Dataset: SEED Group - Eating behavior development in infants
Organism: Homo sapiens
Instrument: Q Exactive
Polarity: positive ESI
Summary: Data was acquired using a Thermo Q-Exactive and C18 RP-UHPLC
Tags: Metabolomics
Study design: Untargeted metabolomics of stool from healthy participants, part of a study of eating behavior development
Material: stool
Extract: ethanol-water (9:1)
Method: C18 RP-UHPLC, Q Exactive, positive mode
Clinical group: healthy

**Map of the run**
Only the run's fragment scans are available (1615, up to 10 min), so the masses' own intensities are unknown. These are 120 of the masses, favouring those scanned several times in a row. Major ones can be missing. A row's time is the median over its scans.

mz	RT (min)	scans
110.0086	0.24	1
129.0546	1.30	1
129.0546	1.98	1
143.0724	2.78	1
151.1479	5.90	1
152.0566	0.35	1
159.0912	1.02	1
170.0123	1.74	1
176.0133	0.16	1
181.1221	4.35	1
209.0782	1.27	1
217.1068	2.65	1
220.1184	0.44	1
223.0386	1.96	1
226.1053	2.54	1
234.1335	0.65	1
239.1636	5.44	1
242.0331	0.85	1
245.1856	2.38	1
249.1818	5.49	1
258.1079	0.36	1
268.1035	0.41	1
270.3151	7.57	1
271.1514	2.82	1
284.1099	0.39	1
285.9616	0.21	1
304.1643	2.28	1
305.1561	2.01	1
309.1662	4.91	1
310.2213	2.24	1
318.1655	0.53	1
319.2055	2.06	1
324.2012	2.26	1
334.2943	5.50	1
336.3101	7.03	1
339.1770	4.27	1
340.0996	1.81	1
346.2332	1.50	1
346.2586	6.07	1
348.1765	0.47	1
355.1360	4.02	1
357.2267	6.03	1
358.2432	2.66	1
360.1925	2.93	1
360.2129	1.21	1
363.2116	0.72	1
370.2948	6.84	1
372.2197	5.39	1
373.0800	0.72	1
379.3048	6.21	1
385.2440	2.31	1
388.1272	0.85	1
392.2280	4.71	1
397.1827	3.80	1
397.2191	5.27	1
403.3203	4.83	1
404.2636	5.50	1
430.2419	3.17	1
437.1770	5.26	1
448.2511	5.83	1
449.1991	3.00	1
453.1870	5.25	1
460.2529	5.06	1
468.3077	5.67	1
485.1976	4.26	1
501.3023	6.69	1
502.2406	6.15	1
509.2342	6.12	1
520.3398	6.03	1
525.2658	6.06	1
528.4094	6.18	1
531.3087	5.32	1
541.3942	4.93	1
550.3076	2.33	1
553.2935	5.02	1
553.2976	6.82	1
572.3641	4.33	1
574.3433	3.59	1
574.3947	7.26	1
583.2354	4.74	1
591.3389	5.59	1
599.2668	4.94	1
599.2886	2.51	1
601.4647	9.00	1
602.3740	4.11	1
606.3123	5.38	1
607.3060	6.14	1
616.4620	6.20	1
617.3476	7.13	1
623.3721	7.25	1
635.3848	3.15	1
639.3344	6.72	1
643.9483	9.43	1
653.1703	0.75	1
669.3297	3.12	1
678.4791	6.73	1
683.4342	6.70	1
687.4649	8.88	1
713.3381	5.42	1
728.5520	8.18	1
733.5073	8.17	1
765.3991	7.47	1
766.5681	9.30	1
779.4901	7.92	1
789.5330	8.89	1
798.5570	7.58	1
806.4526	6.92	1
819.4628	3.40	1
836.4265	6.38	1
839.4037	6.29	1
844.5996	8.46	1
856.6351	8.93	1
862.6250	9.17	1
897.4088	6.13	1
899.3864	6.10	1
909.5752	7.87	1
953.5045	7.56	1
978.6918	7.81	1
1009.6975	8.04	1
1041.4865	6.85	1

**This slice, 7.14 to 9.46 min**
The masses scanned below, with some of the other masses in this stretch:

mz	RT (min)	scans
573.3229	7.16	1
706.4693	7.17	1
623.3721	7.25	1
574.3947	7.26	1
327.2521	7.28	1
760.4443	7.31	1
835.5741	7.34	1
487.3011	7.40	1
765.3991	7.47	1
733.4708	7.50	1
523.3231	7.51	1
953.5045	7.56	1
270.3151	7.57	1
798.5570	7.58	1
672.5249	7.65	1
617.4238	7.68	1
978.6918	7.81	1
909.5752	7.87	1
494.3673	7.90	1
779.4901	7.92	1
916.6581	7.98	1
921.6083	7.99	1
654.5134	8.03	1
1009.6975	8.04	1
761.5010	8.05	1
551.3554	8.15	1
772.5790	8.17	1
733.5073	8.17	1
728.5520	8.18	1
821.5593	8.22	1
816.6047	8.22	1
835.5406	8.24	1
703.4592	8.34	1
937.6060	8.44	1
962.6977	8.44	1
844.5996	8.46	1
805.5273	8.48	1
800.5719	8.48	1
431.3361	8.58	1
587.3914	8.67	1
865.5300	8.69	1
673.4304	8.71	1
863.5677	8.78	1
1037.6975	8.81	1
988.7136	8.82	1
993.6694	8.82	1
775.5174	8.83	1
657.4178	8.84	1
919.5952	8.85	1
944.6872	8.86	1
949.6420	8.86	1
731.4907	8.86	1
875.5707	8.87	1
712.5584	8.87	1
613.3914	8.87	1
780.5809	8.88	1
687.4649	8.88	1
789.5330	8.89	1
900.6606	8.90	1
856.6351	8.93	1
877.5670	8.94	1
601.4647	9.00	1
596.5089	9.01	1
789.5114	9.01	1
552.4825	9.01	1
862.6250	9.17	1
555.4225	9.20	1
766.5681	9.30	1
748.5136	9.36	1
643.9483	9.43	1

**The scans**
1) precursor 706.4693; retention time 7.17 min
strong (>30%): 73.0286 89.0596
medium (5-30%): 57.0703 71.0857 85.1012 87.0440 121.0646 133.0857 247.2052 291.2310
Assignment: C36H68NO12+; most likely C36H64O12 as [M+NH4]+. No structure assigned.
Fragment ions: 291.2310 = C19H31O2+; 247.2052 = C17H27O+; 121.0646 = C8H9O+; 89.0596 = C4H9O2+; 87.0440 = C4H7O2+; 85.1012 = C6H13+; 73.0286 = C3H5O2+; 71.0857 = C5H11+; 57.0703 = C4H9+
Ranked candidates for C36H64O12 [M+NH4]+: CCCCCCCCCc1ccc(OCCOCCOCCOCCOCCOCCOCCOCCOCCOCCOC=O)cc1 (in silico): 15%; CCCCCCCCCc1ccc(OCCOCCOCCOCCOCCOCCOCCOCCOCCOCC(=O)OC)cc1: 8%; CCCCCCCCCc1ccc(OCCOCCOCCOCCOCCOCCOCCOCCOCCOCCC(=O)O)cc1: 7%; none of these: 70%

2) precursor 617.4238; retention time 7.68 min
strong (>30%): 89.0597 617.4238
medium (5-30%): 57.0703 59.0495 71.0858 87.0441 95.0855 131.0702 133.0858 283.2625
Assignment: C31H62NaO10+; most likely C31H62O10 as [M+Na]+. No structure assigned. This ion alone may not settle the call.
Fragment ions: 617.4238 = precursor; 283.2625 = C18H35O2+; 131.0702 = C6H11O3+; 95.0855 = C7H11+; 89.0597 = C4H9O2+; 87.0441 = C4H7O2+; 71.0858 = C5H11+; 59.0495 = C3H7O+; 57.0703 = C4H9+

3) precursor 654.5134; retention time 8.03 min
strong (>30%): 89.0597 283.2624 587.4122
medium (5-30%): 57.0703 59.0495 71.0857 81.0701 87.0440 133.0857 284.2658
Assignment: C34H72NO10+; most likely C34H68O10 as [M+NH4]+. No structure assigned.
Fragment ions: 283.2624 = C18H35O2+; 87.0440 = C4H7O2+; 81.0701 = C6H9+; 71.0857 = C5H11+; 59.0495 = C3H7O+; 57.0703 = C4H9+

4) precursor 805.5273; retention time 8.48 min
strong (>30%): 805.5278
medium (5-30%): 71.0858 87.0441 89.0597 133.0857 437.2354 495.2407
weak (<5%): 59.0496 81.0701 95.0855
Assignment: C40H78NaO14+; most likely C40H78O14 as [M+Na]+. No structure assigned.
Fragment ions: 805.5278 = precursor; 495.2407 = C20H40NaO12+; 437.2354 = C18H38NaO10+; 95.0855 = C7H11+; 89.0597 = C4H9O2+; 87.0441 = C4H7O2+; 81.0701 = C6H9+; 71.0858 = C5H11+; 59.0496 = C3H7O+
Ranked candidates for C40H78O14 [M+Na]+: CCCCCCCCCCCCCCCCCC(=O)OCCOCCOCCOCCOCCOCCOCCOCCOCCOCCOCC(=O)O: 48%; none of these: 52%

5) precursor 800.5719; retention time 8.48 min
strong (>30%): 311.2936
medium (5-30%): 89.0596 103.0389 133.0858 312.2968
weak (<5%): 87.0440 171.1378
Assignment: Comes out with scan 4, and together they fit one molecule, C40H78O14, as [M+Na]+ there and [M+NH4]+ here. Likely CCCCCCCCCCCCCCCCCC(=O)OCCOCCOCCOCCOCCOCCOCCOCCOCCOCCOCC(=O)O or a close isomer (C40H78O14, [M+NH4]+). Class: Carboxylic acids and derivatives.
Fragment ions: 311.2936 = C20H39O2+; 103.0389 = C4H7O3+; 89.0596 = C4H9O2+; 87.0440 = C4H7O2+

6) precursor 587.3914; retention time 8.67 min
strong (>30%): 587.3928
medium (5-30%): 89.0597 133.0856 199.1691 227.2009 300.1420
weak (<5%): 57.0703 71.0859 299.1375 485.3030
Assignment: Ion formula probably C33H56NaO7+. This spectrum alone may not be enough to confirm it.
Fragment ions: 587.3928 = precursor; 227.2009 = C14H27O2+; 199.1691 = C12H23O2+; 71.0859 = C5H11+; 57.0703 = C4H9+

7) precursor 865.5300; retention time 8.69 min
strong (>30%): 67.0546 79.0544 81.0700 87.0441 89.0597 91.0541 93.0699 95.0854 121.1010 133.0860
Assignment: Low-mass fragments fit 121.1010 C9H13+, 95.0854 C7H11+, 93.0699 C7H9+, 91.0541 C7H7+, 89.0597 C4H9O2+, 87.0441 C4H7O2+, 81.0700 C6H9+, 79.0544 C6H7+, 67.0546 C5H7+. Commonly read as 91.0541 (benzyl or tropylium), 89.0597 (polyethylene glycol unit), though other structures fit. Formula: undetermined. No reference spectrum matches.

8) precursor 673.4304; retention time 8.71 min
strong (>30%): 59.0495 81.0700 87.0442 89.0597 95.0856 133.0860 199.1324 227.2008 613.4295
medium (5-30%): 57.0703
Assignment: Candidate ion formulas, none certain: C39H61O9+, score 0.76. If right, neutral C39H60O9, [M+H]+. If C39H61O9+: peaks explained: 227.2008 C14H27O2+, 199.1324 C11H19O3+, 95.0856 C7H11+, 87.0442 C4H7O2+, 81.0700 C6H9+, 59.0495 C3H7O+, 57.0703 C4H9+. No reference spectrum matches.

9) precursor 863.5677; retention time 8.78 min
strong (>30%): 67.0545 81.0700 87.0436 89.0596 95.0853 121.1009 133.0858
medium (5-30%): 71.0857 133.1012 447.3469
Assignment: Low-mass fragments fit 121.1009 C9H13+, 95.0853 C7H11+, 89.0596 C4H9O2+, 87.0436 C4H7O2+, 81.0700 C6H9+, 71.0857 C5H11+, 67.0545 C5H7+. Commonly read as 89.0596 (polyethylene glycol unit), though other structures fit. Formula: undetermined. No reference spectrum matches.

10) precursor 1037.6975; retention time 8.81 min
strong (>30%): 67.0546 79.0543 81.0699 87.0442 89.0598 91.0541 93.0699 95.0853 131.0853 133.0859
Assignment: Low-mass fragments fit 131.0853 C10H11+, 95.0853 C7H11+, 93.0699 C7H9+, 91.0541 C7H7+, 89.0598 C4H9O2+, 87.0442 C4H7O2+, 81.0699 C6H9+, 79.0543 C6H7+, 67.0546 C5H7+. Commonly read as 91.0541 (benzyl or tropylium), 89.0598 (polyethylene glycol unit), though other structures fit. Formula: undetermined. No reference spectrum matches.

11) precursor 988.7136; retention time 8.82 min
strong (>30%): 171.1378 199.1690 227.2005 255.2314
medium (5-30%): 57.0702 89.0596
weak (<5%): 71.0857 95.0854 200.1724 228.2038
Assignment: C50H102NO17+; most likely C50H98O17 as [M+NH4]+. No structure assigned.
Fragment ions: 255.2314 = C16H31O2+; 227.2005 = C14H27O2+; 199.1690 = C12H23O2+; 171.1378 = C10H19O2+; 89.0596 = C4H9O2+; 57.0702 = C4H9+
Ranked candidates for C50H98O17 [M+NH4]+: CCCCCCCCCCCC(=O)OCCOCCOCCOCCOCCOCCOCCOCCOCCOCCOCCOCCOCCOCCOC(=O)CCCCCCCCC (in silico): 16%; none of these: 84%

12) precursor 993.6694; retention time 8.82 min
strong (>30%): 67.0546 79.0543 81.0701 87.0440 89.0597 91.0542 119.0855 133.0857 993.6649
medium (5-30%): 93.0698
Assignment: Appears at about the same time as scan 11, and the two masses fit one molecule, C50H98O17, as [M+NH4]+ there and [M+Na]+ here. So this ion is probably C50H98NaO17+.
Fragment ions: 993.6649 = precursor; 119.0855 = C9H11+; 93.0698 = C7H9+; 91.0542 = C7H7+; 89.0597 = C4H9O2+; 87.0440 = C4H7O2+; 81.0701 = C6H9+; 79.0543 = C6H7+; 67.0546 = C5H7+

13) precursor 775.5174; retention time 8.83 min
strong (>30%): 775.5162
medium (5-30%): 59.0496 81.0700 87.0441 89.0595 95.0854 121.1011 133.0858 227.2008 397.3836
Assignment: Low-mass fragments fit 121.1011 C9H13+, 95.0854 C7H11+, 89.0595 C4H9O2+, 87.0441 C4H7O2+, 81.0700 C6H9+, 59.0496 C3H7O+. Commonly read as 89.0595 (polyethylene glycol unit), though other structures fit. Formula: undetermined. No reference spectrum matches.

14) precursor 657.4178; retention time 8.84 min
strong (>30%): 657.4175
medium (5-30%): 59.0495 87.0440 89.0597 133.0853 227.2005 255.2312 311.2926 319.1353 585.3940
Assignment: Low-mass fragments fit 89.0597 C4H9O2+, 87.0440 C4H7O2+, 59.0495 C3H7O+. Commonly read as 89.0597 (polyethylene glycol unit), though other structures fit. Formula: undetermined. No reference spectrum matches.

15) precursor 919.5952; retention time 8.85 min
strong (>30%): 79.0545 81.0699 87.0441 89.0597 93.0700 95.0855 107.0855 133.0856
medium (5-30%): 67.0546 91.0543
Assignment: Low-mass fragments fit 107.0855 C8H11+, 95.0855 C7H11+, 93.0700 C7H9+, 91.0543 C7H7+, 89.0597 C4H9O2+, 87.0441 C4H7O2+, 81.0699 C6H9+, 79.0545 C6H7+, 67.0546 C5H7+. Commonly read as 91.0543 (benzyl or tropylium), 89.0597 (polyethylene glycol unit), though other structures fit. Formula: undetermined. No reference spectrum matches.

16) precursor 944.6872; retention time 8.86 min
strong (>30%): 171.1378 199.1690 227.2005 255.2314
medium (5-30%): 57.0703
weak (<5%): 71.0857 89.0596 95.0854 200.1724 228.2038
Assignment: C48H98NO16+; most likely C48H94O16 as [M+NH4]+. No structure assigned. Class: Glycerolipids.
Fragment ions: 255.2314 = C16H31O2+; 227.2005 = C14H27O2+; 199.1690 = C12H23O2+; 171.1378 = C10H19O2+; 89.0596 = C4H9O2+; 57.0703 = C4H9+
Ranked candidates for C48H94O16 [M+NH4]+: CCCCCCCCCCCCCC(=O)OCCOCCOCCOCCOCCOCCOCCOCCOCCOCCOCCOCCOCCOC(=O)CCCCCCC (in silico): 11%; CCCCCCCCCCCC(=O)OCCOCCOCCOCCOCCOCCOCCOCCOCCOCCOCCOCCOCCOC(=O)CCCCCCCCC (in silico): 10%; none of these: 79%

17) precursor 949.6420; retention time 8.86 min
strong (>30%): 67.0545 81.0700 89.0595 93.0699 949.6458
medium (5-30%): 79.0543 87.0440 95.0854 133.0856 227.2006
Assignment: Comes out with scan 16, and together they fit one molecule, C48H94O16, as [M+NH4]+ there and [M+Na]+ here. The ion is then C48H94NaO16+.
Fragment ions: 949.6458 = precursor; 227.2006 = C14H27O2+; 95.0854 = C7H11+; 93.0699 = C7H9+; 89.0595 = C4H9O2+; 87.0440 = C4H7O2+; 81.0700 = C6H9+; 79.0543 = C6H7+; 67.0545 = C5H7+

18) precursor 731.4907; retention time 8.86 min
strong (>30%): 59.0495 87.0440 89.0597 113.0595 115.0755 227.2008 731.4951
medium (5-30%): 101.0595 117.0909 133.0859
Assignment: C37H72NaO12+; most likely C37H72O12 as [M+Na]+. No structure assigned. This ion alone may not settle the call.
Fragment ions: 731.4951 = precursor; 227.2008 = C14H27O2+; 117.0909 = C6H13O2+; 115.0755 = C6H11O2+; 113.0595 = C6H9O2+; 101.0595 = C5H9O2+; 89.0597 = C4H9O2+; 87.0440 = C4H7O2+; 59.0495 = C3H7O+

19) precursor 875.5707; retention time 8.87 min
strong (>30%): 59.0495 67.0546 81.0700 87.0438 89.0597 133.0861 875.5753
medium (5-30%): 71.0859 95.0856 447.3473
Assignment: Low-mass fragments fit 95.0856 C7H11+, 89.0597 C4H9O2+, 87.0438 C4H7O2+, 81.0700 C6H9+, 71.0859 C5H11+, 67.0546 C5H7+, 59.0495 C3H7O+. Commonly read as 89.0597 (polyethylene glycol unit), though other structures fit. Formula: undetermined. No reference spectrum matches.

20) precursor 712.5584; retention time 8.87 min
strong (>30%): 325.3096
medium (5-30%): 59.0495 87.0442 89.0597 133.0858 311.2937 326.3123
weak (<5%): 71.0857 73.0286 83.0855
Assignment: Ion formula probably C37H78NO11+.
Fragment ions: 325.3096 = C21H41O2+; 311.2937 = C20H39O2+; 87.0442 = C4H7O2+; 59.0495 = C3H7O+
Ranked candidates for C37H74O11 [M+NH4]+: CCCCCCCCCCCCCCCCCCC(=O)OCCOCCOCCOCCOCCOCCOCCOCCOCCO: 44%; none of these: 56%

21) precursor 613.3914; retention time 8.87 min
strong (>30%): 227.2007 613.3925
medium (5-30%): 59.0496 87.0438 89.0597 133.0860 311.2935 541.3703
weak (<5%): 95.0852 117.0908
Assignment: C31H58NaO10+; most likely C31H58O10 as [M+Na]+. No structure assigned.
Fragment ions: 613.3925 = precursor; 541.3703 = C28H54NaO8+; 311.2935 = C20H39O2+; 227.2007 = C14H27O2+; 117.0908 = C6H13O2+; 95.0852 = C7H11+; 89.0597 = C4H9O2+; 87.0438 = C4H7O2+; 59.0496 = C3H7O+

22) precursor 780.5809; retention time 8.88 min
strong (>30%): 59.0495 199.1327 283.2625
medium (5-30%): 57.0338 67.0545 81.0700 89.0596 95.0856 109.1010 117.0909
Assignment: C41H82NO12+; most likely C41H78O12 as [M+NH4]+. No structure assigned. This scan alone may not settle the call.
Fragment ions: 283.2625 = C18H35O2+; 199.1327 = C11H19O3+; 117.0909 = C6H13O2+; 109.1010 = C8H13+; 95.0856 = C7H11+; 81.0700 = C6H9+; 67.0545 = C5H7+; 59.0495 = C3H7O+; 57.0338 = C3H5O+
Ranked candidates for C41H78O12 [M+NH4]+: C#CCOCCOCCOCCOCCOCCOCCOCCOCCOCCOCCOC(=O)CCCCCCCCCCCCCCCCC: 25%; none of these: 75%

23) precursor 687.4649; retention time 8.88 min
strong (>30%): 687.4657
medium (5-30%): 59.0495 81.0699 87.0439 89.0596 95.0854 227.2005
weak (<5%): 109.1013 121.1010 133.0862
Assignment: C35H68NaO11+; most likely C35H68O11 as [M+Na]+. No structure assigned. This ion alone may not settle the call.
Fragment ions: 687.4657 = precursor; 227.2005 = C14H27O2+; 121.1010 = C9H13+; 109.1013 = C8H13+; 95.0854 = C7H11+; 89.0596 = C4H9O2+; 87.0439 = C4H7O2+; 81.0699 = C6H9+; 59.0495 = C3H7O+

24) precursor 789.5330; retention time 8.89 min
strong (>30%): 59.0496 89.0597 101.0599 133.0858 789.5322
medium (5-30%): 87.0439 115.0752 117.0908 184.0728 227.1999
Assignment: Low-mass fragments fit 117.0908 C6H13O2+, 115.0752 C6H11O2+, 101.0599 C5H9O2+, 89.0597 C4H9O2+, 87.0439 C4H7O2+, 59.0496 C3H7O+. Commonly read as 89.0597 (polyethylene glycol unit), though other structures fit. Formula: undetermined. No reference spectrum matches.

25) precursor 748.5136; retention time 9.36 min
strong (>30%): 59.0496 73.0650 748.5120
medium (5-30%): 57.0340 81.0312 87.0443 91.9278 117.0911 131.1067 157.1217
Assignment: Low-mass fragments fit 131.1067 C7H15O2+, 117.0911 C6H13O2+, 87.0443 C4H7O2+, 73.0650 C4H9O+, 59.0496 C3H7O+, 57.0340 C3H5O+. Formula: undetermined. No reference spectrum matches.

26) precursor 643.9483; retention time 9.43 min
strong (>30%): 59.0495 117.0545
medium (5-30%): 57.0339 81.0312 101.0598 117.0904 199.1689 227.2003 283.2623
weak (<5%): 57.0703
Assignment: Low-mass fragments fit 117.0545 C5H9O3+, 101.0598 C5H9O2+, 59.0495 C3H7O+, 57.0339 C3H5O+. Formula: undetermined. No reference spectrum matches.

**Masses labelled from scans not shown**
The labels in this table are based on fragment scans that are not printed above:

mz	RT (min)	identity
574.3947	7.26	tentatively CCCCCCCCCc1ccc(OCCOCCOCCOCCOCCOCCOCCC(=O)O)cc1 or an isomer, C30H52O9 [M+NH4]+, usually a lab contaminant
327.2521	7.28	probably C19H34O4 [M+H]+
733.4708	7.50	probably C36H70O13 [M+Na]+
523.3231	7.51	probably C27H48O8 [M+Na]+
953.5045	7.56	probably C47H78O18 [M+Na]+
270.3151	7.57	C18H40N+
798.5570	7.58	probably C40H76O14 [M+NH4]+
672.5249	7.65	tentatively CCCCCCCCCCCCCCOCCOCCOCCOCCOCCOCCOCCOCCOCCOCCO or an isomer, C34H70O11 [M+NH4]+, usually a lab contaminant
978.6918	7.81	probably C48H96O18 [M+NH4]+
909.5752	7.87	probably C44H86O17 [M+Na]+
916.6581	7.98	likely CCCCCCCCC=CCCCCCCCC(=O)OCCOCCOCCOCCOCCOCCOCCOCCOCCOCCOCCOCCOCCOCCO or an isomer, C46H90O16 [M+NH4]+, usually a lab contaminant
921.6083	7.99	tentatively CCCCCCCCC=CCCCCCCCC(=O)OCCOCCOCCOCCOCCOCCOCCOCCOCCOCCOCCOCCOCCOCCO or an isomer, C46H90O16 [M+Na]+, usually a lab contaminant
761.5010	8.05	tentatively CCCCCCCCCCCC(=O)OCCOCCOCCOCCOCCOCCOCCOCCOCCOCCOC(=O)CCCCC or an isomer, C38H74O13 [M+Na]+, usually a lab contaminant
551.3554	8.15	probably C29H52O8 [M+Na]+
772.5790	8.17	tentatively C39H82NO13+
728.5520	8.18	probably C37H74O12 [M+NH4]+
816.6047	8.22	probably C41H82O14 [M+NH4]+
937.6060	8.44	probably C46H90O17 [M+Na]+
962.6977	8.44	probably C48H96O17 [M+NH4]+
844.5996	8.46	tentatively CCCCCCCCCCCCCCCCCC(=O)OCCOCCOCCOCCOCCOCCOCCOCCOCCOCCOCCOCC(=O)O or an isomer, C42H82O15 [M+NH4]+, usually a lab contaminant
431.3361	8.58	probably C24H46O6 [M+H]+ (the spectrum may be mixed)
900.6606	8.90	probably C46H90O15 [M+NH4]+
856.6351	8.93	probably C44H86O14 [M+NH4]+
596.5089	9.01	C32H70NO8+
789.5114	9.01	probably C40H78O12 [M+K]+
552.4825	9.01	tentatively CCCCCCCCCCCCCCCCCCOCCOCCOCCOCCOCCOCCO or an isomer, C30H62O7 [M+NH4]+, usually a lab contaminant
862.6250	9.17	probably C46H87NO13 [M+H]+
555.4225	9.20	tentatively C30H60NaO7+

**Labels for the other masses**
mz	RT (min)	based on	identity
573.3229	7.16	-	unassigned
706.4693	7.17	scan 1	probably C36H64O12 [M+NH4]+, in a PEG-type series, so probably a contaminant
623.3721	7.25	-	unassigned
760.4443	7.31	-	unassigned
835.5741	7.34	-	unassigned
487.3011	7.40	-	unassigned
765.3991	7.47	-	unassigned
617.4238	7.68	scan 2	probably C31H62O10 [M+Na]+
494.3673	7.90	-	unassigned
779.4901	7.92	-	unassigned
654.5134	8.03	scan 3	probably C34H68O10 [M+NH4]+
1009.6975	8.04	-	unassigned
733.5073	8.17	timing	probably [M+Na]+ of the molecule that gives 728.5520 (C37H74O12)
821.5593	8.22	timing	probably [M+Na]+ of the molecule that gives 816.6047 (C41H82O14)
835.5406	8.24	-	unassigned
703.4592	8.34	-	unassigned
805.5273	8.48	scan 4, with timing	probably [M+Na]+ of the molecule that gives 800.5719 (C40H78O14), usually a lab contaminant
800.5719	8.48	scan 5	likely CCCCCCCCCCCCCCCCCC(=O)OCCOCCOCCOCCOCCOCCOCCOCCOCCOCCOCC(=O)O or an isomer, C40H78O14 [M+NH4]+, usually a lab contaminant
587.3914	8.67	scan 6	tentatively C33H56NaO7+
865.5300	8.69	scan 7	unassigned
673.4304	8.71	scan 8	unassigned
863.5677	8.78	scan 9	unassigned
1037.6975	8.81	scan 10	unassigned
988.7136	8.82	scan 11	probably C50H98O17 [M+NH4]+
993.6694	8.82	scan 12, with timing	probably [M+Na]+ of the molecule that gives 988.7136 (C50H98O17)
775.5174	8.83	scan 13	unassigned
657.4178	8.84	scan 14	unassigned
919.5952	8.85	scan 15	unassigned
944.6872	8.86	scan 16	probably C48H94O16 [M+NH4]+
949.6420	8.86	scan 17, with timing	probably [M+Na]+ of the molecule that gives 944.6872 (C48H94O16)
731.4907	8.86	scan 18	probably C37H72O12 [M+Na]+
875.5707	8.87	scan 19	unassigned
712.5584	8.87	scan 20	tentatively C37H78NO11+
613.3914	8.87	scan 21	probably C31H58O10 [M+Na]+
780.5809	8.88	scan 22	probably C41H78O12 [M+NH4]+
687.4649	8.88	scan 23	probably C35H68O11 [M+Na]+
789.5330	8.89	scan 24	unassigned
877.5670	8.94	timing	probably [M+K]+ of the molecule that gives 856.6351 (C44H86O14)
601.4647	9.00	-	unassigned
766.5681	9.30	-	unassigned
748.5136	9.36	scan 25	unassigned
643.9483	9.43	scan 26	unassigned

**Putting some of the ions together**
- At 8.18 min, 2 masses probably come from one molecule, C37H74O12: 728.5520 [M+NH4]+ and 733.5073 [M+Na]+.
- At 8.22 min, 2 masses probably come from one molecule, C41H82O14: 816.6047 [M+NH4]+ and 821.5593 [M+Na]+.
- At 8.48 min, 2 masses probably come from one molecule, likely CCCCCCCCCCCCCCCCCC(=O)OCCOCCOCCOCCOCCOCCOCCOCCOCCOCCOCC(=O)O or an isomer (C40H78O14), usually a lab contaminant: 800.5719 [M+NH4]+ and 805.5273 [M+Na]+.
- At 8.82 min, 2 masses probably come from one molecule, C50H98O17: 988.7136 [M+NH4]+ and 993.6694 [M+Na]+.
- At 8.86 min, 2 masses probably come from one molecule, C48H94O16: 944.6872 [M+NH4]+ and 949.6420 [M+Na]+.
- At 8.93 min, 2 masses probably come from one molecule, C44H86O14: 856.6351 [M+NH4]+ and 877.5670 [M+K]+.